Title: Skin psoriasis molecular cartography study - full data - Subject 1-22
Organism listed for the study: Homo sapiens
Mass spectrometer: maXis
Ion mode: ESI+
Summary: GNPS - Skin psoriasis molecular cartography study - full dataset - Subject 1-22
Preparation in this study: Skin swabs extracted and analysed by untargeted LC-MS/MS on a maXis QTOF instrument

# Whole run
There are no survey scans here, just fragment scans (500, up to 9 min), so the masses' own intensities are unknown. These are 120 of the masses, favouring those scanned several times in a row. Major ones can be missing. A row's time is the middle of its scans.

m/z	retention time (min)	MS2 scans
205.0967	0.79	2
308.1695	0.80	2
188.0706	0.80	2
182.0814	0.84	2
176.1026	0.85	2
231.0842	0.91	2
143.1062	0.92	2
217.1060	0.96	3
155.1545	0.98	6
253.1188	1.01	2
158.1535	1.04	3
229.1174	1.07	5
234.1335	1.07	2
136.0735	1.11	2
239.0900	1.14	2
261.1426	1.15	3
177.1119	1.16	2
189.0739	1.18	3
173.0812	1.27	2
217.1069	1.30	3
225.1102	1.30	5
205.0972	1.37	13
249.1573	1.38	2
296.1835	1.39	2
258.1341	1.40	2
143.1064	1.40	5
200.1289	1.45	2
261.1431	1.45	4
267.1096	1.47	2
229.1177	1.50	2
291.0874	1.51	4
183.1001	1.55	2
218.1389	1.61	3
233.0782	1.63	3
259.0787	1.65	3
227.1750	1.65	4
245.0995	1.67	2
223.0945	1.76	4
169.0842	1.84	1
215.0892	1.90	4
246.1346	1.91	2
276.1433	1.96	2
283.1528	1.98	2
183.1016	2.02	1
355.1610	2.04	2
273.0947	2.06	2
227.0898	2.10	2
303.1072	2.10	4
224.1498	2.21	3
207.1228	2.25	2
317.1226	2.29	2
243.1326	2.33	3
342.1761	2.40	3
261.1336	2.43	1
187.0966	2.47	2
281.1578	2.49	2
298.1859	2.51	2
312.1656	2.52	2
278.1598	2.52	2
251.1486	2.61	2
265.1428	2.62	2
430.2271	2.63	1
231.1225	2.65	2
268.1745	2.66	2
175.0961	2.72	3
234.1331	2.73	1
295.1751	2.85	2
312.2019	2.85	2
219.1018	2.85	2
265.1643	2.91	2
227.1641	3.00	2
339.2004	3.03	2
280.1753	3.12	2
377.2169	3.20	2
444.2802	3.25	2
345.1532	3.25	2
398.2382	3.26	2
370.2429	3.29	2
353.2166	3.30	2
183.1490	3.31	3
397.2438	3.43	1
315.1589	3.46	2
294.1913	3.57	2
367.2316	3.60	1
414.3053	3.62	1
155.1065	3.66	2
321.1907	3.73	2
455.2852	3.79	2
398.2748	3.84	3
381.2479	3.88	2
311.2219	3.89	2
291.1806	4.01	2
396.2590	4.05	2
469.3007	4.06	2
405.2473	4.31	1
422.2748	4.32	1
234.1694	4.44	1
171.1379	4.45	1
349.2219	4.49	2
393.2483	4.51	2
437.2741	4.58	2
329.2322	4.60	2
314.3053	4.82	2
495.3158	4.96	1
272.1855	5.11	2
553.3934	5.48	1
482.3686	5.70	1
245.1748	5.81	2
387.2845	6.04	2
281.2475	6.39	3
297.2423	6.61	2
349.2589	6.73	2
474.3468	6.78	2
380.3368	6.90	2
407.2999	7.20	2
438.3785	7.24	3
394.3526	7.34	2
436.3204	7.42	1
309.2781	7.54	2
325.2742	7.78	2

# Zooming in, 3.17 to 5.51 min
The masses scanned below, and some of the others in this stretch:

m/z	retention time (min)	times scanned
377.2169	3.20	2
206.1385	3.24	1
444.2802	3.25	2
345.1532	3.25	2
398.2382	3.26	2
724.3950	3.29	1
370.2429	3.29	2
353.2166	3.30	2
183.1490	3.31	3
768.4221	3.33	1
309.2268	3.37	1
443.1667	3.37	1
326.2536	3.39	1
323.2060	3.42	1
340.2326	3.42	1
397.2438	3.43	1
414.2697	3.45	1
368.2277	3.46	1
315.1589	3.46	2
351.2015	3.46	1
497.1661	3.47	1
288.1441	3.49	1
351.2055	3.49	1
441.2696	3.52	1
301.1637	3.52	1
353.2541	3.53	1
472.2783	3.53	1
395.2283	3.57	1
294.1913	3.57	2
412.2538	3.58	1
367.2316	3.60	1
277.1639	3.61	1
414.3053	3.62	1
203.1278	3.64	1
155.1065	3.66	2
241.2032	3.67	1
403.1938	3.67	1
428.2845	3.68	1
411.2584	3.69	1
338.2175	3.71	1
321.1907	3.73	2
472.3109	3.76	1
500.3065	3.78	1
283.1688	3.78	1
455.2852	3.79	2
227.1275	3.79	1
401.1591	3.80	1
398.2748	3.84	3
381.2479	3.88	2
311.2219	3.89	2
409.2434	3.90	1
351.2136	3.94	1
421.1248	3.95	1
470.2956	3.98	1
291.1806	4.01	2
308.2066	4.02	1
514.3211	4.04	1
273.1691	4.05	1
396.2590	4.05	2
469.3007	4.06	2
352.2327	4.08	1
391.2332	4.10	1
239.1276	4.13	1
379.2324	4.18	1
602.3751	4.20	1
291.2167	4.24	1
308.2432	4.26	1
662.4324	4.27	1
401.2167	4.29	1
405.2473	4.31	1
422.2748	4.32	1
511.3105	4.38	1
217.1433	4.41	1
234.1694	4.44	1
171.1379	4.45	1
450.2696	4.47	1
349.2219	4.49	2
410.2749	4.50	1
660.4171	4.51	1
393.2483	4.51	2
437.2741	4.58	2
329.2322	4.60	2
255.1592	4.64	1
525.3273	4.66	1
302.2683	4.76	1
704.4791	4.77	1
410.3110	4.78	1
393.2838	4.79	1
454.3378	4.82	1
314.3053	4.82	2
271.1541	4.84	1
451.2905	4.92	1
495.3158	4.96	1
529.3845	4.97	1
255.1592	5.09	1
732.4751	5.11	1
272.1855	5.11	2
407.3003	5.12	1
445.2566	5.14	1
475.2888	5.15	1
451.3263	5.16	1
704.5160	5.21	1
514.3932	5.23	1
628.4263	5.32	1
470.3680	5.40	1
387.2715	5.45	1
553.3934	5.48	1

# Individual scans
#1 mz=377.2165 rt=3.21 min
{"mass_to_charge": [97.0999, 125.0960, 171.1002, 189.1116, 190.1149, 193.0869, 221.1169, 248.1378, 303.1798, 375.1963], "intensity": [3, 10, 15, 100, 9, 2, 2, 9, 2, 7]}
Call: Ion formula C18H33O8+; adduct and structure open. Confidence 1.00.
Peak formulas, by exact mass:
189.1116 C9H17O4+
171.1002 C9H15O3+
125.0960 C8H13O+

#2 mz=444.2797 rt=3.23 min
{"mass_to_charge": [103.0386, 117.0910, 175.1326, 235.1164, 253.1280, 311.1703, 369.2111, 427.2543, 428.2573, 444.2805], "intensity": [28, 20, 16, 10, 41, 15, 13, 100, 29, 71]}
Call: Losses from the precursor: NH3 to 427.2543. Fragments with one fitting formula: 103.0386 C4H7O3+. No confident formula. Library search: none.

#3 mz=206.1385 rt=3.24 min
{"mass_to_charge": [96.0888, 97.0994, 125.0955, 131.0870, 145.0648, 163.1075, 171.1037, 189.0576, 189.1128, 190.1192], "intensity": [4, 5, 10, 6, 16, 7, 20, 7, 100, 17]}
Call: Ion formula C9H20NO4+; adduct and structure open. This scan alone may not settle the call. Confidence 0.95.
Peak formulas, by exact mass:
189.1128 C9H17O4+ (NH3 lost)
125.0955 C8H13O+

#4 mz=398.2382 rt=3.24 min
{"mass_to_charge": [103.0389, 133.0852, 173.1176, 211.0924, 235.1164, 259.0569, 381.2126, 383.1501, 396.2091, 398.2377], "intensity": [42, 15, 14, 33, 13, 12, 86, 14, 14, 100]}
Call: Losses from the precursor: NH3 to 381.2126. Fragments with one fitting formula: 103.0389 C4H7O3+. Ranked ion formulas (unconfirmed): C21H33N3NaO3+, score 0.13. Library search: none.

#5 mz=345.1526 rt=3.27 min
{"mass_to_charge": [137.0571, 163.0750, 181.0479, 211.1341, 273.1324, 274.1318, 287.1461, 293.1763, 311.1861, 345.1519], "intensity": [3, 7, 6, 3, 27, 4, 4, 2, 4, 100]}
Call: Ion C14H26NaO8+, likely [M+Na]+ of C14H26O8; structure open. This scan alone may not settle the call. Confidence 0.71.
Peak formulas, by exact mass:
345.1519 C14H26NaO8+ precursor
287.1461 C12H24NaO6+ (C2H2O2 lost)
211.1341 C12H19O3+
181.0479 C7H10NaO4+
163.0750 C10H11O2+
137.0571 C6H10NaO2+

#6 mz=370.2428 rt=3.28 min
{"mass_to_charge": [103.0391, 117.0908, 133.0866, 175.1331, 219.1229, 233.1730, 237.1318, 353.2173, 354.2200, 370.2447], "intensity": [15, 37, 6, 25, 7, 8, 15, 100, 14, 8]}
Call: Ion C16H36NO8+, likely [M+NH4]+ of C16H32O8; structure open. Confidence 0.95.
Peak formulas, by exact mass:
370.2447 C16H36NO8+ precursor
353.2173 C16H33O8+ (NH3 lost)
237.1318 C10H21O6+
233.1730 C12H25O4+
175.1331 C9H19O3+
133.0866 C6H13O3+
117.0908 C6H13O2+
103.0391 C4H7O3+

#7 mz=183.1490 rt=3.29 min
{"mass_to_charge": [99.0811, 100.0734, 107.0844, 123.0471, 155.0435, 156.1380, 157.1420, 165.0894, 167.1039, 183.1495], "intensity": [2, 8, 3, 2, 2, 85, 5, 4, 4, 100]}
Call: Ion C10H19N2O+, likely [M+H]+ of C10H18N2O; structure open. This scan alone may not settle the call. Confidence 0.92.
Peak formulas, by exact mass:
183.1495 C10H19N2O+ precursor
156.1380 C9H18NO+ (HCN lost)
107.0844 C8H11+ (C2H8N2O lost)

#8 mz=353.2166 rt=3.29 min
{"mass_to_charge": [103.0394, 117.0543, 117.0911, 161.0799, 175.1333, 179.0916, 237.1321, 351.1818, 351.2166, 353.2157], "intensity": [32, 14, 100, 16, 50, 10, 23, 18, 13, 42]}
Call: Appears at about the same time as scan 6, and together they fit one molecule, C16H32O8, as [M+NH4]+ there and [M+H]+ here. The ion is then C16H33O8+.
Peak formulas, by exact mass:
353.2157 C16H33O8+ precursor
237.1321 C10H21O6+
179.0916 C7H15O5+
175.1333 C9H19O3+
161.0799 C7H13O4+
117.0911 C6H13O2+
117.0543 C5H9O3+
103.0394 C4H7O3+

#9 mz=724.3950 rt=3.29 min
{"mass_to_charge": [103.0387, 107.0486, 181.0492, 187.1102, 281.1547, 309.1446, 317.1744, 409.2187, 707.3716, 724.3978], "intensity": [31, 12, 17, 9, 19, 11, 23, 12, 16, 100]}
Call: Losses from the precursor: NH3 to 707.3716. Fragments with one fitting formula: 103.0387 C4H7O3+. Ranked ion formulas (unconfirmed): C43H54N3O7+, score 0.17. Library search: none.

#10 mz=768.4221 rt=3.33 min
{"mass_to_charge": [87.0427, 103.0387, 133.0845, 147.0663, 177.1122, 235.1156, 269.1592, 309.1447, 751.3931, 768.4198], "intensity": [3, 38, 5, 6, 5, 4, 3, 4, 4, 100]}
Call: Losses from the precursor: NH3 to 751.3931. Fragments with one fitting formula: 103.0387 C4H7O3+. No confident formula. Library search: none.

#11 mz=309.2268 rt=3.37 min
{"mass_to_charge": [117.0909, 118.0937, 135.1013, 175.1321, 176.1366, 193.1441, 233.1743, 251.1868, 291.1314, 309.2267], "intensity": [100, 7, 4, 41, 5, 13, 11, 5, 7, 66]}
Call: Ion C15H33O6+, likely [M+H]+ of C15H32O6; structure open. Confidence 0.97.
Peak formulas, by exact mass:
309.2267 C15H33O6+ precursor
251.1868 C12H27O5+ (C3H6O lost)
233.1743 C12H25O4+ (C3H8O2 lost)
193.1441 C9H21O4+
175.1321 C9H19O3+
135.1013 C6H15O3+
117.0909 C6H13O2+
Candidates for C15H32O6 [M+H]+, with the chance of each:
PPG (5), CC(O)COC(C)COC(C)COC(C)COC(C)CO (0.20)
OCCCOCCCOCCCOCCCOCCCO (0.10)
CC(O)COCC(C)OC(C)COCC(C)OC(C)CO (0.08)
CC(O)COC(C)COCC(C)OCC(C)OCC(C)O (0.05)
CC(O)COCC(C)OCC(C)OCC(C)OCC(C)O (in silico) (0.03)
not listed (0.54)

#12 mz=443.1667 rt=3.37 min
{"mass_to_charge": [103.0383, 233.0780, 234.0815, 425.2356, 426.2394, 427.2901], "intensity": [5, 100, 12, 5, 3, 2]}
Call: Ion formula C22H28NaO8+; adduct and structure open. Confidence 0.97.
Peak formulas, by exact mass:
233.0780 C11H14NaO4+
103.0383 C4H7O3+

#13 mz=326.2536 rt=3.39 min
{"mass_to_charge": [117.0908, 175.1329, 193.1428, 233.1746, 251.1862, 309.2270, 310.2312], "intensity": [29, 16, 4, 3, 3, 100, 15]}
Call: Elutes with scan 11, and the two masses fit one molecule, C15H32O6, as [M+H]+ there and [M+NH4]+ here. That would make the ion C15H36NO6+.
Peak formulas, by exact mass:
309.2270 C15H33O6+ (NH3 lost)
193.1428 C9H21O4+
175.1329 C9H19O3+
117.0908 C6H13O2+
Candidates for C15H32O6 [M+NH4]+, with the chance of each:
OCCCOCCCOCCCOCCCOCCCO (0.35)
PPG (5), CC(O)COC(C)COC(C)COC(C)COC(C)CO (0.14)
CC(O)COCC(C)OC(C)COCC(C)OC(C)CO (0.05)
not listed (0.46)

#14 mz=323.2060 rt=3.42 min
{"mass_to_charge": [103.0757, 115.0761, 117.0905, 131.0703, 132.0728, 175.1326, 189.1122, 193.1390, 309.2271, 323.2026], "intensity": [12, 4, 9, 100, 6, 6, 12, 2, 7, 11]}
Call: Ion C15H31O7+, likely [M+H]+ of C15H30O7; structure open. This scan alone may not settle the call. Confidence 0.90.
Peak formulas, by exact mass:
323.2026 C15H31O7+ precursor
189.1122 C9H17O4+
175.1326 C9H19O3+
131.0703 C6H11O3+
117.0905 C6H13O2+
103.0757 C5H11O2+
Candidates for C15H30O7 [M+H]+, with the chance of each:
CC(O)COC(C)COC(C)COC(C)COC(C)C(=O)O (in silico) (0.13)
CC(O)COC(C)COC(C)COC(C)COCCC(=O)O (0.03)
not listed (0.84)

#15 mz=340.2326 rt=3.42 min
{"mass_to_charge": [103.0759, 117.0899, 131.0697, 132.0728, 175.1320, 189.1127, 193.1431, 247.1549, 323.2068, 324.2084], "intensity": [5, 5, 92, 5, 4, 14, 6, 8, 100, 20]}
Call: Elutes with scan 14, and together they fit one molecule, C15H30O7, as [M+H]+ there and [M+NH4]+ here. So this ion is probably C15H34NO7+.
Peak formulas, by exact mass:
323.2068 C15H31O7+ (NH3 lost)
247.1549 C12H23O5+
193.1431 C9H21O4+
131.0697 C6H11O3+
117.0899 C6H13O2+
103.0759 C5H11O2+
Candidates for C15H30O7 [M+NH4]+, with the chance of each:
CC(O)COC(C)COC(C)COC(C)COC(C)C(=O)O (in silico) (0.19)
not listed (0.81)

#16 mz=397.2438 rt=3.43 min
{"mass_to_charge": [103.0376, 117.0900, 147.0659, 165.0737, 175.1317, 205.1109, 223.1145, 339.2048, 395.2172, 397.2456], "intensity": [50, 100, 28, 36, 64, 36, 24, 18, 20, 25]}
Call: Ion C18H37O9+, likely [M+H]+ of C18H36O9; structure open. This scan alone may not settle the call. Confidence 0.83.
Peak formulas, by exact mass:
397.2456 C18H37O9+ precursor
175.1317 C9H19O3+
147.0659 C6H11O4+
117.0900 C6H13O2+
103.0376 C4H7O3+

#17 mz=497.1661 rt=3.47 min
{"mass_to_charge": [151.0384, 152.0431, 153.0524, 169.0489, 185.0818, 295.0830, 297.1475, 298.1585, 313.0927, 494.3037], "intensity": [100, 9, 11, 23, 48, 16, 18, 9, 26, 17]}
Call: [M+H]+ of C23H28O12; a weak lead is COc1cc(C(=O)OCC2OC(Oc3cc(OC)c(OC)c(OC)c3)C(O)C(O)C2O)ccc1O or something close to it. Confidence 0.52. Class: Tannins.
Peak formulas, by exact mass:
313.0927 C14H17O8+
297.1475 C19H21O3+
295.0830 C14H15O7+
185.0818 C9H13O4+
169.0489 C8H9O4+
151.0384 C8H7O3+
Candidates for C23H28O12 [M+H]+, with the chance of each:
COc1cc(C(=O)OCC2OC(Oc3cc(OC)c(OC)c(OC)c3)C(O)C(O)C2O)ccc1O (0.44)
not listed (0.56)

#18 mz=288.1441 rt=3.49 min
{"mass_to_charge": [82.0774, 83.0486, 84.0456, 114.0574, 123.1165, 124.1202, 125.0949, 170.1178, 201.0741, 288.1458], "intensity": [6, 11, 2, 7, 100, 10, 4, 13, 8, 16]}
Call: Best ion formula, uncertain: C13H22NO6+. Confidence 0.53.
Peak formulas, by exact mass:
288.1458 C13H22NO6+ precursor
201.0741 C9H13O5+ (C4H9NO lost)
170.1178 C9H16NO2+
125.0949 C8H13O+
123.1165 C9H15+
83.0486 C5H7O+

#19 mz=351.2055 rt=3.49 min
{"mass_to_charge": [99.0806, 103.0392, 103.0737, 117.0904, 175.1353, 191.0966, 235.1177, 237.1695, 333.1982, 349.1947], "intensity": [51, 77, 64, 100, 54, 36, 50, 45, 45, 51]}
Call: Fragments with one fitting formula: 103.0392 C4H7O3+. No confident formula. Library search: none.

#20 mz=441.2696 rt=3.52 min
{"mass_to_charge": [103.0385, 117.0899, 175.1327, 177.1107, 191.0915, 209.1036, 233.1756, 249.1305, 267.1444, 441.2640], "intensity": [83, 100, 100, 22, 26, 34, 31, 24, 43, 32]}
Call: Ion C20H41O10+, likely [M+H]+ of C20H40O10; structure open. Confidence 0.95.
Peak formulas, by exact mass:
441.2640 C20H41O10+ precursor
267.1444 C11H23O7+
233.1756 C12H25O4+
191.0915 C8H15O5+
177.1107 C8H17O4+
175.1327 C9H19O3+
117.0899 C6H13O2+
103.0385 C4H7O3+

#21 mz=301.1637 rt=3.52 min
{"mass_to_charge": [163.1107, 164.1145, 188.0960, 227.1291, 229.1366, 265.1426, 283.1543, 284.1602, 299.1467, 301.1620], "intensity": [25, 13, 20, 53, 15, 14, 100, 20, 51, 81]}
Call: Best ion formula, uncertain: C15H25O6+. This ion alone may not settle the call. Confidence 0.56.
Peak formulas, by exact mass:
301.1620 C15H25O6+ precursor
283.1543 C15H23O5+ (H2O lost)
265.1426 C15H21O4+ (2 H2O lost)
227.1291 C12H19O4+ (C3H6O2 lost)
163.1107 C11H15O+

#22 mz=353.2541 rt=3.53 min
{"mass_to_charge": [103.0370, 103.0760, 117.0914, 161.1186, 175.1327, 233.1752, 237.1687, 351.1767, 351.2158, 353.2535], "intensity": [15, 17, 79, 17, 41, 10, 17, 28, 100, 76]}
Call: Ion C17H37O7+, likely [M+H]+ of C17H36O7; structure open. This scan alone may not settle the call. Confidence 0.85.
Peak formulas, by exact mass:
353.2535 C17H37O7+ precursor
237.1687 C11H25O5+
233.1752 C12H25O4+
175.1327 C9H19O3+
117.0914 C6H13O2+
103.0760 C5H11O2+

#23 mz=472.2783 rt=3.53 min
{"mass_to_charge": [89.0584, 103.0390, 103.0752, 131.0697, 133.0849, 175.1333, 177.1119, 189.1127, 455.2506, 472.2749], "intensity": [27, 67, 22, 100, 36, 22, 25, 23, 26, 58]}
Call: Best ion formula, uncertain: C21H38N5O7+. This spectrum alone may not be enough to confirm it. Confidence 0.71.
Peak formulas, by exact mass:
472.2749 C21H38N5O7+ precursor
455.2506 C21H35N4O7+ (NH3 lost)
177.1119 C8H17O4+
175.1333 C9H19O3+
133.0849 C6H13O3+
131.0697 C6H11O3+
103.0752 C5H11O2+
103.0390 C4H7O3+

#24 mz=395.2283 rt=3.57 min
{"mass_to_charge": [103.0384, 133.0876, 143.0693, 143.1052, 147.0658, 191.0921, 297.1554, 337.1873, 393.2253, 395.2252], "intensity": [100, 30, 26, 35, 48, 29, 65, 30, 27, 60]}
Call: Ion C18H35O9+, likely [M+H]+ of C18H34O9; structure open. Confidence 0.79.
Peak formulas, by exact mass:
395.2252 C18H35O9+ precursor
337.1873 C15H29O8+ (C3H6O lost)
297.1554 C12H25O8+ (C6H10O lost)
191.0921 C8H15O5+
147.0658 C6H11O4+
143.0693 C7H11O3+
103.0384 C4H7O3+

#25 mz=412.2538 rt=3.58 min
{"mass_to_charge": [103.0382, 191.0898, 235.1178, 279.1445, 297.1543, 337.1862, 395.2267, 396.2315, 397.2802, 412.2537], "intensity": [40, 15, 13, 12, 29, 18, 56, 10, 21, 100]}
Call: Appears at about the same time as scan 24, and together they fit one molecule, C18H34O9, as [M+H]+ there and [M+NH4]+ here. That would make the ion C18H38NO9+.
Peak formulas, by exact mass:
412.2537 C18H38NO9+ precursor
395.2267 C18H35O9+ (NH3 lost)
337.1862 C15H29O8+ (C3H9NO lost)
297.1543 C12H25O8+
279.1445 C12H23O7+
235.1178 C10H19O6+
191.0898 C8H15O5+
103.0382 C4H7O3+

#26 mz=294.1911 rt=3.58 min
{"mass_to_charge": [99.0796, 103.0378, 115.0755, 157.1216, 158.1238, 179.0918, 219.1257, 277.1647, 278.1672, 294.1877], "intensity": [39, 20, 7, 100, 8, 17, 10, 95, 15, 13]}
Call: Ion C13H28NO6+, likely [M+NH4]+ of C13H24O6; structure open. Confidence 0.88.
Peak formulas, by exact mass:
294.1877 C13H28NO6+ precursor
277.1647 C13H25O6+ (NH3 lost)
179.0918 C7H15O5+
157.1216 C9H17O2+
115.0755 C6H11O2+
103.0378 C4H7O3+
99.0796 C6H11O+

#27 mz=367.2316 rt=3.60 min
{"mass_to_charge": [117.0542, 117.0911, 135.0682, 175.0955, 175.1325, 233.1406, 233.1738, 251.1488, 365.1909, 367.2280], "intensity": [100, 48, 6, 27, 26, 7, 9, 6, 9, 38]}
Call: Ion C17H35O8+, likely [M+H]+ of C17H34O8; structure open. Confidence 0.99.
Peak formulas, by exact mass:
367.2280 C17H35O8+ precursor
251.1488 C11H23O6+
233.1738 C12H25O4+
175.1325 C9H19O3+
175.0955 C8H15O4+
117.0911 C6H13O2+
117.0542 C5H9O3+
Candidates for C17H34O8 [M+H]+, with the chance of each:
CC(CO)OCC(C)OCC(C)OCC(C)OCC(C)OCC(=O)O (in silico) (0.09)
CC(O)COC(C)COC(C)COC(C)COC(C)COCC(=O)O (in silico) (0.07)
not listed (0.84)

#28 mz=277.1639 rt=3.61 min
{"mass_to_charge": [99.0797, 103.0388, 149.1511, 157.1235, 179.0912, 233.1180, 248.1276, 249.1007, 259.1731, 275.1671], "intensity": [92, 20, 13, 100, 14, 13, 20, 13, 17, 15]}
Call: Elutes with scan 26, and the two masses fit one molecule, C13H24O6, as [M+NH4]+ there and [M+H]+ here. So this ion is probably C13H25O6+.

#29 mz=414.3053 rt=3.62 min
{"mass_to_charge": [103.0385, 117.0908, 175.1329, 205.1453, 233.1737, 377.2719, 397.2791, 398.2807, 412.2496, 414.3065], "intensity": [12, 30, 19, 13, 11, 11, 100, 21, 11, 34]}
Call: Losses from the precursor: NH3 to 397.2791. Fragments with one fitting formula: 103.0385 C4H7O3+. Ranked ion formulas (unconfirmed): C23H44NO3S+, score 0.12. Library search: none.

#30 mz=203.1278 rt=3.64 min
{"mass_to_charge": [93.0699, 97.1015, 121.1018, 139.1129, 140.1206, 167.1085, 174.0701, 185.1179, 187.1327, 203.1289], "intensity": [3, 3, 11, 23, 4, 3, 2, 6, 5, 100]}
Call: Ion C10H19O4+, likely [M+H]+ of C10H18O4; structure open. Confidence 0.94.
Peak formulas, by exact mass:
203.1289 C10H19O4+ precursor
185.1179 C10H17O3+ (H2O lost)
139.1129 C9H15O+ (CH2O2 + H2O lost)
121.1018 C9H13+
97.1015 C7H13+
93.0699 C7H9+
Candidates for C10H18O4 [M+H]+, with the chance of each:
Sebacic acid, O=C(O)CCCCCCCCC(=O)O (0.48)
not listed (0.52)

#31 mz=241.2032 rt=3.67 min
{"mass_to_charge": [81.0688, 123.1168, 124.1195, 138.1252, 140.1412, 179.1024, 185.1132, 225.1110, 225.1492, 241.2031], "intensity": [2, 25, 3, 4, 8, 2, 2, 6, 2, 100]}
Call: No confident formula. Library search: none.

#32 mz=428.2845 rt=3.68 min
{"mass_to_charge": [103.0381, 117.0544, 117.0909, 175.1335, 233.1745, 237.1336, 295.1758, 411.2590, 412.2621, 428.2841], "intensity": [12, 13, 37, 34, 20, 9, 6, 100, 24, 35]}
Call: Ion C19H42NO9+, likely [M+NH4]+ of C19H38O9; structure open. Confidence 0.94.
Peak formulas, by exact mass:
428.2841 C19H42NO9+ precursor
411.2590 C19H39O9+ (NH3 lost)
295.1758 C13H27O7+
237.1336 C10H21O6+
233.1745 C12H25O4+
175.1335 C9H19O3+
117.0909 C6H13O2+
117.0544 C5H9O3+
103.0381 C4H7O3+

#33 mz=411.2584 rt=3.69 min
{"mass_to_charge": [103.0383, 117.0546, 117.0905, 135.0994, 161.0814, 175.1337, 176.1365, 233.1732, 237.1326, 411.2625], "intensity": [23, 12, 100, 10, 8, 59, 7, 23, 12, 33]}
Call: Appears at about the same time as scan 32, and the two masses fit one molecule, C19H38O9, as [M+NH4]+ there and [M+H]+ here. That would make the ion C19H39O9+.
Peak formulas, by exact mass:
411.2625 C19H39O9+ precursor
237.1326 C10H21O6+
233.1732 C12H25O4+
175.1337 C9H19O3+
161.0814 C7H13O4+
117.0905 C6H13O2+
117.0546 C5H9O3+
103.0383 C4H7O3+

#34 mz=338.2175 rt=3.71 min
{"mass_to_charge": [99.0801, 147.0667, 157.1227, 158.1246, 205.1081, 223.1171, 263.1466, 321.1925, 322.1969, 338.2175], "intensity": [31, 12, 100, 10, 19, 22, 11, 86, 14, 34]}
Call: Ion C15H32NO7+, likely [M+NH4]+ of C15H28O7; structure open. Confidence 0.98.
Peak formulas, by exact mass:
338.2175 C15H32NO7+ precursor
321.1925 C15H29O7+ (NH3 lost)
263.1466 C12H23O6+ (C3H9NO lost)
223.1171 C9H19O6+
205.1081 C9H17O5+
157.1227 C9H17O2+
99.0801 C6H11O+

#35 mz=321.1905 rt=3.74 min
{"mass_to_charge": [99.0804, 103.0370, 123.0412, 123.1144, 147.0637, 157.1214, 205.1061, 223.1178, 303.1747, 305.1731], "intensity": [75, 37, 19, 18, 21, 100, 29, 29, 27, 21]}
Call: Elutes with scan 34, and together they fit one molecule, C15H28O7, as [M+NH4]+ there and [M+H]+ here. The ion is then C15H29O7+.

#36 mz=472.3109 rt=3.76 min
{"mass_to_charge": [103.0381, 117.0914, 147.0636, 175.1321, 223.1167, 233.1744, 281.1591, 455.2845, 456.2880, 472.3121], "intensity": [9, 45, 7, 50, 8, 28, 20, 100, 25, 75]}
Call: Ion C21H46NO10+, likely [M+NH4]+ of C21H42O10; structure open. Confidence 0.96.
Peak formulas, by exact mass:
472.3121 C21H46NO10+ precursor
455.2845 C21H43O10+ (NH3 lost)
281.1591 C12H25O7+
233.1744 C12H25O4+
223.1167 C9H19O6+
175.1321 C9H19O3+
117.0914 C6H13O2+
103.0381 C4H7O3+

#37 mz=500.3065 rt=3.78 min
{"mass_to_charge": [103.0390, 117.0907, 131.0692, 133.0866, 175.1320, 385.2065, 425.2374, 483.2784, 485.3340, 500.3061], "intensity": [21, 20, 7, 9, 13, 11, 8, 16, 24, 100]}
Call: Losses from the precursor: NH3 to 483.2784. Fragments with one fitting formula: 133.0866 C6H13O3+, 103.0390 C4H7O3+. No confident formula. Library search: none.

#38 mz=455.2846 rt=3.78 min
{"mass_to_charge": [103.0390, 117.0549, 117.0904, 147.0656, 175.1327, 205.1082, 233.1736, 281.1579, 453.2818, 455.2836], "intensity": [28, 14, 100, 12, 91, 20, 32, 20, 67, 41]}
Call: Appears at about the same time as scan 36, and together they fit one molecule, C21H42O10, as [M+NH4]+ there and [M+H]+ here. So this ion is probably C21H43O10+.
Peak formulas, by exact mass:
455.2836 C21H43O10+ precursor
281.1579 C12H25O7+
233.1736 C12H25O4+
205.1082 C9H17O5+
175.1327 C9H19O3+
147.0656 C6H11O4+
117.0904 C6H13O2+
117.0549 C5H9O3+
103.0390 C4H7O3+

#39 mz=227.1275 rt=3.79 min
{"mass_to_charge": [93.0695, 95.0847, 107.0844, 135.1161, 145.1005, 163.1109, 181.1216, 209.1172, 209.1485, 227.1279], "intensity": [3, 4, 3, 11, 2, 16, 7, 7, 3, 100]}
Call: Ion C12H19O4+, likely [M+H]+ of C12H18O4; structure open. Confidence 0.92.
Peak formulas, by exact mass:
227.1279 C12H19O4+ precursor
209.1172 C12H17O3+ (H2O lost)
181.1216 C11H17O2+ (CH2O2 lost)
163.1109 C11H15O+ (CH2O2 + H2O lost)
145.1005 C11H13+
135.1161 C10H15+ (C2H4O4 lost)
107.0844 C8H11+
95.0847 C7H11+
93.0695 C7H9+

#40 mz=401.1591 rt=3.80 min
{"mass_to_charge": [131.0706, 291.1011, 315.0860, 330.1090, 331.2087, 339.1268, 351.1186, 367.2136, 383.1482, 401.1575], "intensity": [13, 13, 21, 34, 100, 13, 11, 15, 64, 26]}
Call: Ion C22H25O7+, likely [M+H]+ of C22H24O7; structure open. Confidence 0.84.
Peak formulas, by exact mass:
401.1575 C22H25O7+ precursor
383.1482 C22H23O6+ (H2O lost)
330.1090 C18H18O6+•
315.0860 C17H15O6+ (C5H10O lost)
291.1011 C19H15O3+
131.0706 C6H11O3+
Candidates for C22H24O7 [M+H]+, with the chance of each:
Gomisin R, COc1c2c(cc3c1-c1c(cc4c(c1OC)OCO4)C(O)C(C)C(C)C3)OCO2 (0.20)
COc1cc2c(c(O)c1OC)-c1c(cc3c(c1OC)OCO3)CC1COC2C1C (0.08)
COc1cc2c(c(OC)c1O)C1OC(c3cc4c(c(OC)c3-2)OCO4)C(C)C1C (0.04)
not listed (0.68)

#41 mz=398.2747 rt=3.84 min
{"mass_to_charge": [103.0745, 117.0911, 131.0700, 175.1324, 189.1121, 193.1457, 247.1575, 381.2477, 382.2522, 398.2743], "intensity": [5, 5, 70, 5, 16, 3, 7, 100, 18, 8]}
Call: Ion C18H40NO8+, likely [M+NH4]+ of C18H36O8; structure open. Confidence 0.97.
Peak formulas, by exact mass:
398.2743 C18H40NO8+ precursor
381.2477 C18H37O8+ (NH3 lost)
189.1121 C9H17O4+
175.1324 C9H19O3+
131.0700 C6H11O3+
117.0911 C6H13O2+
103.0745 C5H11O2+
Candidates for C18H36O8 [M+NH4]+, with the chance of each:
CC(O)COC(C)COC(C)COC(C)COC(C)COC(C)C(=O)O (in silico) (0.14)
CC(O)COC(C)COC(C)COC(C)COC(C)COCCC(=O)O (0.07)
CC(O)COC(C)COC(C)COC(C)C(=O)OC(C)COC(C)CO (0.07)
not listed (0.72)

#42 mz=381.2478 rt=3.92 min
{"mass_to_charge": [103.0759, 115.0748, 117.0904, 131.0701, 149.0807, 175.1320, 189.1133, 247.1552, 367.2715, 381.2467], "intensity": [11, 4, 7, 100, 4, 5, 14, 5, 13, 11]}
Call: Comes out with scan 41, and together they fit one molecule, C18H36O8, as [M+NH4]+ there and [M+H]+ here. The ion is then C18H37O8+.
Peak formulas, by exact mass:
381.2467 C18H37O8+ precursor
247.1552 C12H23O5+
189.1133 C9H17O4+
175.1320 C9H19O3+
131.0701 C6H11O3+
117.0904 C6H13O2+
115.0748 C6H11O2+
103.0759 C5H11O2+
Candidates for C18H36O8 [M+H]+, with the chance of each:
CC(O)COC(C)COC(C)COC(C)COC(C)COC(C)C(=O)O (in silico) (0.15)
CC(O)COC(C)COC(C)COC(C)C(=O)OC(C)COC(C)CO (0.09)
CC(O)COC(C)COC(C)COC(C)COC(C)COCCC(=O)O (0.04)
not listed (0.72)

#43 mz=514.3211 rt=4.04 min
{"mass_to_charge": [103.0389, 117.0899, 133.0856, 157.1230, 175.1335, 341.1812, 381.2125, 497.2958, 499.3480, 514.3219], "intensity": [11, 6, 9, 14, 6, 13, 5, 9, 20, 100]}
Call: Losses from the precursor: NH3 to 497.2958. Fragments with one fitting formula: 157.1230 C9H17O2+, 103.0389 C4H7O3+. No confident formula. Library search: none.

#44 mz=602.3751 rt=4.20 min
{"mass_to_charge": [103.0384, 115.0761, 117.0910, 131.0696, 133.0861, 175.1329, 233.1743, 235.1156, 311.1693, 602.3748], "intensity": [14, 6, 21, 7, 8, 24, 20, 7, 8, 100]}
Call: Fragments with one fitting formula: 115.0761 C6H11O2+, 103.0384 C4H7O3+. No confident formula. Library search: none.

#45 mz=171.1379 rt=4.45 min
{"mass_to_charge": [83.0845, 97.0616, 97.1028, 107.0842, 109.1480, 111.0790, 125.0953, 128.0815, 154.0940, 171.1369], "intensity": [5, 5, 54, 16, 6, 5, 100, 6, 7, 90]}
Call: Ion C10H19O2+, likely [M+H]+ of C10H18O2; structure open. This scan alone may not settle the call. Confidence 0.91.
Peak formulas, by exact mass:
171.1369 C10H19O2+ precursor
125.0953 C8H13O+ (C2H6O lost)
107.0842 C8H11+
83.0845 C6H11+ (C4H8O2 lost)

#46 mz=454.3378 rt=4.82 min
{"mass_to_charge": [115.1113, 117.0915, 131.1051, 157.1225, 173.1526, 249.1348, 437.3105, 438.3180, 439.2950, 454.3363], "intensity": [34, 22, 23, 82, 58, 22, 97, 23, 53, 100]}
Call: Losses from the precursor: NH3 to 437.3105. Fragments with one fitting formula: 117.0915 C6H13O2+. No confident formula. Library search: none.

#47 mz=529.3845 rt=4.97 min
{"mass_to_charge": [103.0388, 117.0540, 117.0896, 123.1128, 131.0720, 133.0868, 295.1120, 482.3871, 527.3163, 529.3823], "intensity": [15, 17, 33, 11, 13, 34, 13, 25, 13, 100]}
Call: Fragments with one fitting formula: 117.0540 C5H9O3+, 103.0388 C4H7O3+. Ranked ion formulas (unconfirmed): C28H53N2O7+, score 0.09. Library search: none.

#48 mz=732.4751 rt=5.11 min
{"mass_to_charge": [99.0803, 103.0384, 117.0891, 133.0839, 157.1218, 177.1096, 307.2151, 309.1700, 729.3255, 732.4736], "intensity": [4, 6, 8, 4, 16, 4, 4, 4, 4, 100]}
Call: Fragments with one fitting formula: 103.0384 C4H7O3+. No confident formula. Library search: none.

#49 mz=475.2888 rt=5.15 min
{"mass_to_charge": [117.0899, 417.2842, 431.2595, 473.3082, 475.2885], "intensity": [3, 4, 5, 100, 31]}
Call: Best ion formula, uncertain: C22H44NaO9+. This ion alone may not settle the call. Much of the strong signal is not assigned to this ion.

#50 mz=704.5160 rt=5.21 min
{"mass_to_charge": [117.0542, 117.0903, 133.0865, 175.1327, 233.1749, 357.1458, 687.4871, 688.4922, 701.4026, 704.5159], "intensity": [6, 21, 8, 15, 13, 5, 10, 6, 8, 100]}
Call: Losses from the precursor: NH3 to 687.4871. Fragments with one fitting formula: 133.0865 C6H13O3+, 117.0542 C5H9O3+. No confident formula. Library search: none.

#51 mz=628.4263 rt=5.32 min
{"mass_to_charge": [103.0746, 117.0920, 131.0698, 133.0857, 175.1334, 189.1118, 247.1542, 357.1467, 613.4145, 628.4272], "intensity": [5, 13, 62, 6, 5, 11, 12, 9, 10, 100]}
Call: Best ion formula, uncertain: C30H62NO12+. Confidence 0.60.
Peak formulas, by exact mass:
628.4272 C30H62NO12+ precursor
247.1542 C12H23O5+
189.1118 C9H17O4+
175.1334 C9H19O3+
133.0857 C6H13O3+
131.0698 C6H11O3+
117.0920 C6H13O2+
103.0746 C5H11O2+

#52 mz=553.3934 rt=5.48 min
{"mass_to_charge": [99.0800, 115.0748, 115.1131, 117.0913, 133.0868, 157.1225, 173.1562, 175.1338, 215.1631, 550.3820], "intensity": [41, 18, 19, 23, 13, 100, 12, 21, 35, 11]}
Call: Best ion formula, uncertain: C28H57O10+. Confidence 0.60.
Peak formulas, by exact mass:
215.1631 C12H23O3+
175.1338 C9H19O3+
157.1225 C9H17O2+
133.0868 C6H13O3+
117.0913 C6H13O2+
115.0748 C6H11O2+
99.0800 C6H11O+

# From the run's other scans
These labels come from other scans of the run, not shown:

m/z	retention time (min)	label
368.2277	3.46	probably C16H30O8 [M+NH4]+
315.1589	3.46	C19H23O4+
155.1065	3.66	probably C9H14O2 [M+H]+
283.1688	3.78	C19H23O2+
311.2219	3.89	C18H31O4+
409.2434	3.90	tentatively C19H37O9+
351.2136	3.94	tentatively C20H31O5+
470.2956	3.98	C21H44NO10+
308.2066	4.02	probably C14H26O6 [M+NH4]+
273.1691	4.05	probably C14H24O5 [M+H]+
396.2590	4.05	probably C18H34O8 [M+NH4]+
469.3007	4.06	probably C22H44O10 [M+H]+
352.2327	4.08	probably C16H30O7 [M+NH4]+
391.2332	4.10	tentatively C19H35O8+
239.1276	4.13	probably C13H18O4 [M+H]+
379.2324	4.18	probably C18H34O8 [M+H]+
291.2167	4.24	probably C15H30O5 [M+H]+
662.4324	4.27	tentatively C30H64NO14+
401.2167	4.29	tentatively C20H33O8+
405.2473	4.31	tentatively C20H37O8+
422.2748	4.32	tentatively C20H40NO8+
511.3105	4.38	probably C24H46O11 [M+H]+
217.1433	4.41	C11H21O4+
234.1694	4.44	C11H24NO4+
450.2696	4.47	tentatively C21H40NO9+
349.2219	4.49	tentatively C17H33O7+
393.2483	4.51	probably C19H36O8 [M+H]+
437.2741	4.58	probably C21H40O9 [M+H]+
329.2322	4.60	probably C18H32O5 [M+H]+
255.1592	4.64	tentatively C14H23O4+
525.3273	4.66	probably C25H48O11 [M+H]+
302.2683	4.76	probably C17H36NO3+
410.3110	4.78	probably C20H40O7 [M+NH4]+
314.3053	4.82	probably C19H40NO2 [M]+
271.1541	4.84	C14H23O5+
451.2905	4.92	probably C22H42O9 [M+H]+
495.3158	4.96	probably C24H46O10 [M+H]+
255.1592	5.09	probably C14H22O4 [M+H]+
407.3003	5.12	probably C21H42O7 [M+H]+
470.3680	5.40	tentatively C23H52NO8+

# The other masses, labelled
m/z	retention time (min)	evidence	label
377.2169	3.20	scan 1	C18H33O8+
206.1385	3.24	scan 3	probably C9H20NO4+
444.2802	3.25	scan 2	unassigned
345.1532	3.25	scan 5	probably C14H26O8 [M+Na]+
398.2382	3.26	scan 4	unassigned
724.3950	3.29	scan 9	unassigned
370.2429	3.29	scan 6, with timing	probably [M+NH4]+ of the molecule that gives 353.2166 (C16H32O8)
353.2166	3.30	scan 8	probably C16H32O8 [M+H]+
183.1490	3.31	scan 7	probably C10H18N2O [M+H]+
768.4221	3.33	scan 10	unassigned
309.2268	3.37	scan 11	probably C15H32O6 [M+H]+
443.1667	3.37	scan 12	C22H28NaO8+
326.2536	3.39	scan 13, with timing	probably [M+NH4]+ of the molecule that gives 309.2268 (C15H32O6)
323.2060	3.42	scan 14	probably C15H30O7 [M+H]+
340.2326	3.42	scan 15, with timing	probably [M+NH4]+ of the molecule that gives 323.2060 (C15H30O7)
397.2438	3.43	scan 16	probably C18H36O9 [M+H]+
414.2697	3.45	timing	probably [M+NH4]+ of the molecule that gives 397.2438 (C18H36O9)
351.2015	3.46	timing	probably [M+H]+ of the molecule that gives 368.2277 (C16H30O8)
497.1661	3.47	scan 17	tentatively COc1cc(C(=O)OCC2OC(Oc3cc(OC)c(OC)c(OC)c3)C(O)C(O)C2O)ccc1O or an isomer, C23H28O12 [M+H]+
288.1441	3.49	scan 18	tentatively C13H22NO6+
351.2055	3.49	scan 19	unassigned
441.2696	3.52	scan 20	probably C20H40O10 [M+H]+
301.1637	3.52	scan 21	tentatively C15H25O6+
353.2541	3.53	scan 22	probably C17H36O7 [M+H]+
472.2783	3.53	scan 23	tentatively C21H38N5O7+
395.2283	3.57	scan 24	probably C18H34O9 [M+H]+
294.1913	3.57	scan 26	probably C13H24O6 [M+NH4]+
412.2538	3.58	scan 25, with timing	probably [M+NH4]+ of the molecule that gives 395.2283 (C18H34O9)
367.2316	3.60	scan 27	probably C17H34O8 [M+H]+
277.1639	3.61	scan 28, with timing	probably [M+H]+ of the molecule that gives 294.1913 (C13H24O6)
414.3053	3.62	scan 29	unassigned
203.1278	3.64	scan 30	probably C10H18O4 [M+H]+
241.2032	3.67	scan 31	unassigned
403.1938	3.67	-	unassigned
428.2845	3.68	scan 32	probably C19H38O9 [M+NH4]+
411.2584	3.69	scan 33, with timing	probably [M+H]+ of the molecule that gives 428.2845 (C19H38O9)
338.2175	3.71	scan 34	probably C15H28O7 [M+NH4]+
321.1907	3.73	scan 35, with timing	probably [M+H]+ of the molecule that gives 338.2175 (C15H28O7)
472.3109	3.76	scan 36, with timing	probably [M+NH4]+ of the molecule that gives 455.2852 (C21H42O10)
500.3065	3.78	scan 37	unassigned
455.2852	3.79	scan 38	probably C21H42O10 [M+H]+
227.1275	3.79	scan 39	probably C12H18O4 [M+H]+
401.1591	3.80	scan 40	probably C22H24O7 [M+H]+
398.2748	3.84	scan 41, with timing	probably [M+NH4]+ of the molecule that gives 381.2479 (C18H36O8)
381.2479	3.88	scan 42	probably C18H36O8 [M+H]+
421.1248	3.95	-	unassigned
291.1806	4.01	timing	probably [M+H]+ of the molecule that gives 308.2066 (C14H26O6)
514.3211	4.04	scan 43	unassigned
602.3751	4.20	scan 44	unassigned
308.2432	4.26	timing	probably [M+NH4]+ of the molecule that gives 291.2167 (C15H30O5)
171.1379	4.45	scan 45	probably C10H18O2 [M+H]+
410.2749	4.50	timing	probably [M+NH4]+ of the molecule that gives 393.2483 (C19H36O8)
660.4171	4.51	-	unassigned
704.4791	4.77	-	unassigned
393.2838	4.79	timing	probably [M+H]+ of the molecule that gives 410.3110 (C20H40O7)
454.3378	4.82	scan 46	unassigned
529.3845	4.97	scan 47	unassigned
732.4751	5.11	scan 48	unassigned
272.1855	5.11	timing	probably [M+NH4]+ of the molecule that gives 255.1592 (C14H22O4)
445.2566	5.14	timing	probably [M+K]+ of the molecule that gives 407.3003 (C21H42O7)
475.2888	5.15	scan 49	tentatively C22H44NaO9+ (the spectrum may be mixed)
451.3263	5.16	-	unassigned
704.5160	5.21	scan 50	unassigned
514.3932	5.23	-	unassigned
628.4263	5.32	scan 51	tentatively C30H62NO12+
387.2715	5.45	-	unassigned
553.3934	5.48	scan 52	tentatively C28H57O10+

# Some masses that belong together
- At 3.30 min, 2 masses probably come from one molecule, C16H32O8: 353.2166 [M+H]+ and 370.2429 [M+NH4]+.
- At 3.37 min, 2 masses probably come from one molecule, C15H32O6: 309.2268 [M+H]+ and 326.2536 [M+NH4]+.
- At 3.42 min, 2 masses probably come from one molecule, C15H30O7: 323.2060 [M+H]+ and 340.2326 [M+NH4]+.
- At 3.43 min, 2 masses probably come from one molecule, C18H36O9: 397.2438 [M+H]+ and 414.2697 [M+NH4]+.
- At 3.46 min, 2 masses probably come from one molecule, C16H30O8: 368.2277 [M+NH4]+ and 351.2015 [M+H]+.
- At 3.57 min, 2 masses probably come from one molecule, C18H34O9: 395.2283 [M+H]+ and 412.2538 [M+NH4]+.
- At 3.57 min, 2 masses probably come from one molecule, C13H24O6: 294.1913 [M+NH4]+ and 277.1639 [M+H]+.
- At 3.68 min, 2 masses probably come from one molecule, C19H38O9: 428.2845 [M+NH4]+ and 411.2584 [M+H]+.
- At 3.71 min, 2 masses probably come from one molecule, C15H28O7: 338.2175 [M+NH4]+ and 321.1907 [M+H]+.
- At 3.79 min, 2 masses probably come from one molecule, C21H42O10: 455.2852 [M+H]+ and 472.3109 [M+NH4]+.
- At 3.88 min, 2 masses probably come from one molecule, C18H36O8: 381.2479 [M+H]+ and 398.2748 [M+NH4]+.
- At 4.02 min, 2 masses probably come from one molecule, C14H26O6: 308.2066 [M+NH4]+ and 291.1806 [M+H]+.
- At 4.24 min, 2 masses probably come from one molecule, C15H30O5: 291.2167 [M+H]+ and 308.2432 [M+NH4]+.
- At 4.51 min, 2 masses probably come from one molecule, C19H36O8: 393.2483 [M+H]+ and 410.2749 [M+NH4]+.
- At 4.78 min, 2 masses probably come from one molecule, C20H40O7: 410.3110 [M+NH4]+ and 393.2838 [M+H]+.
- At 5.09 min, 2 masses probably come from one molecule, C14H22O4: 255.1592 [M+H]+ and 272.1855 [M+NH4]+.
- At 5.12 min, 2 masses probably come from one molecule, C21H42O7: 407.3003 [M+H]+ and 445.2566 [M+K]+.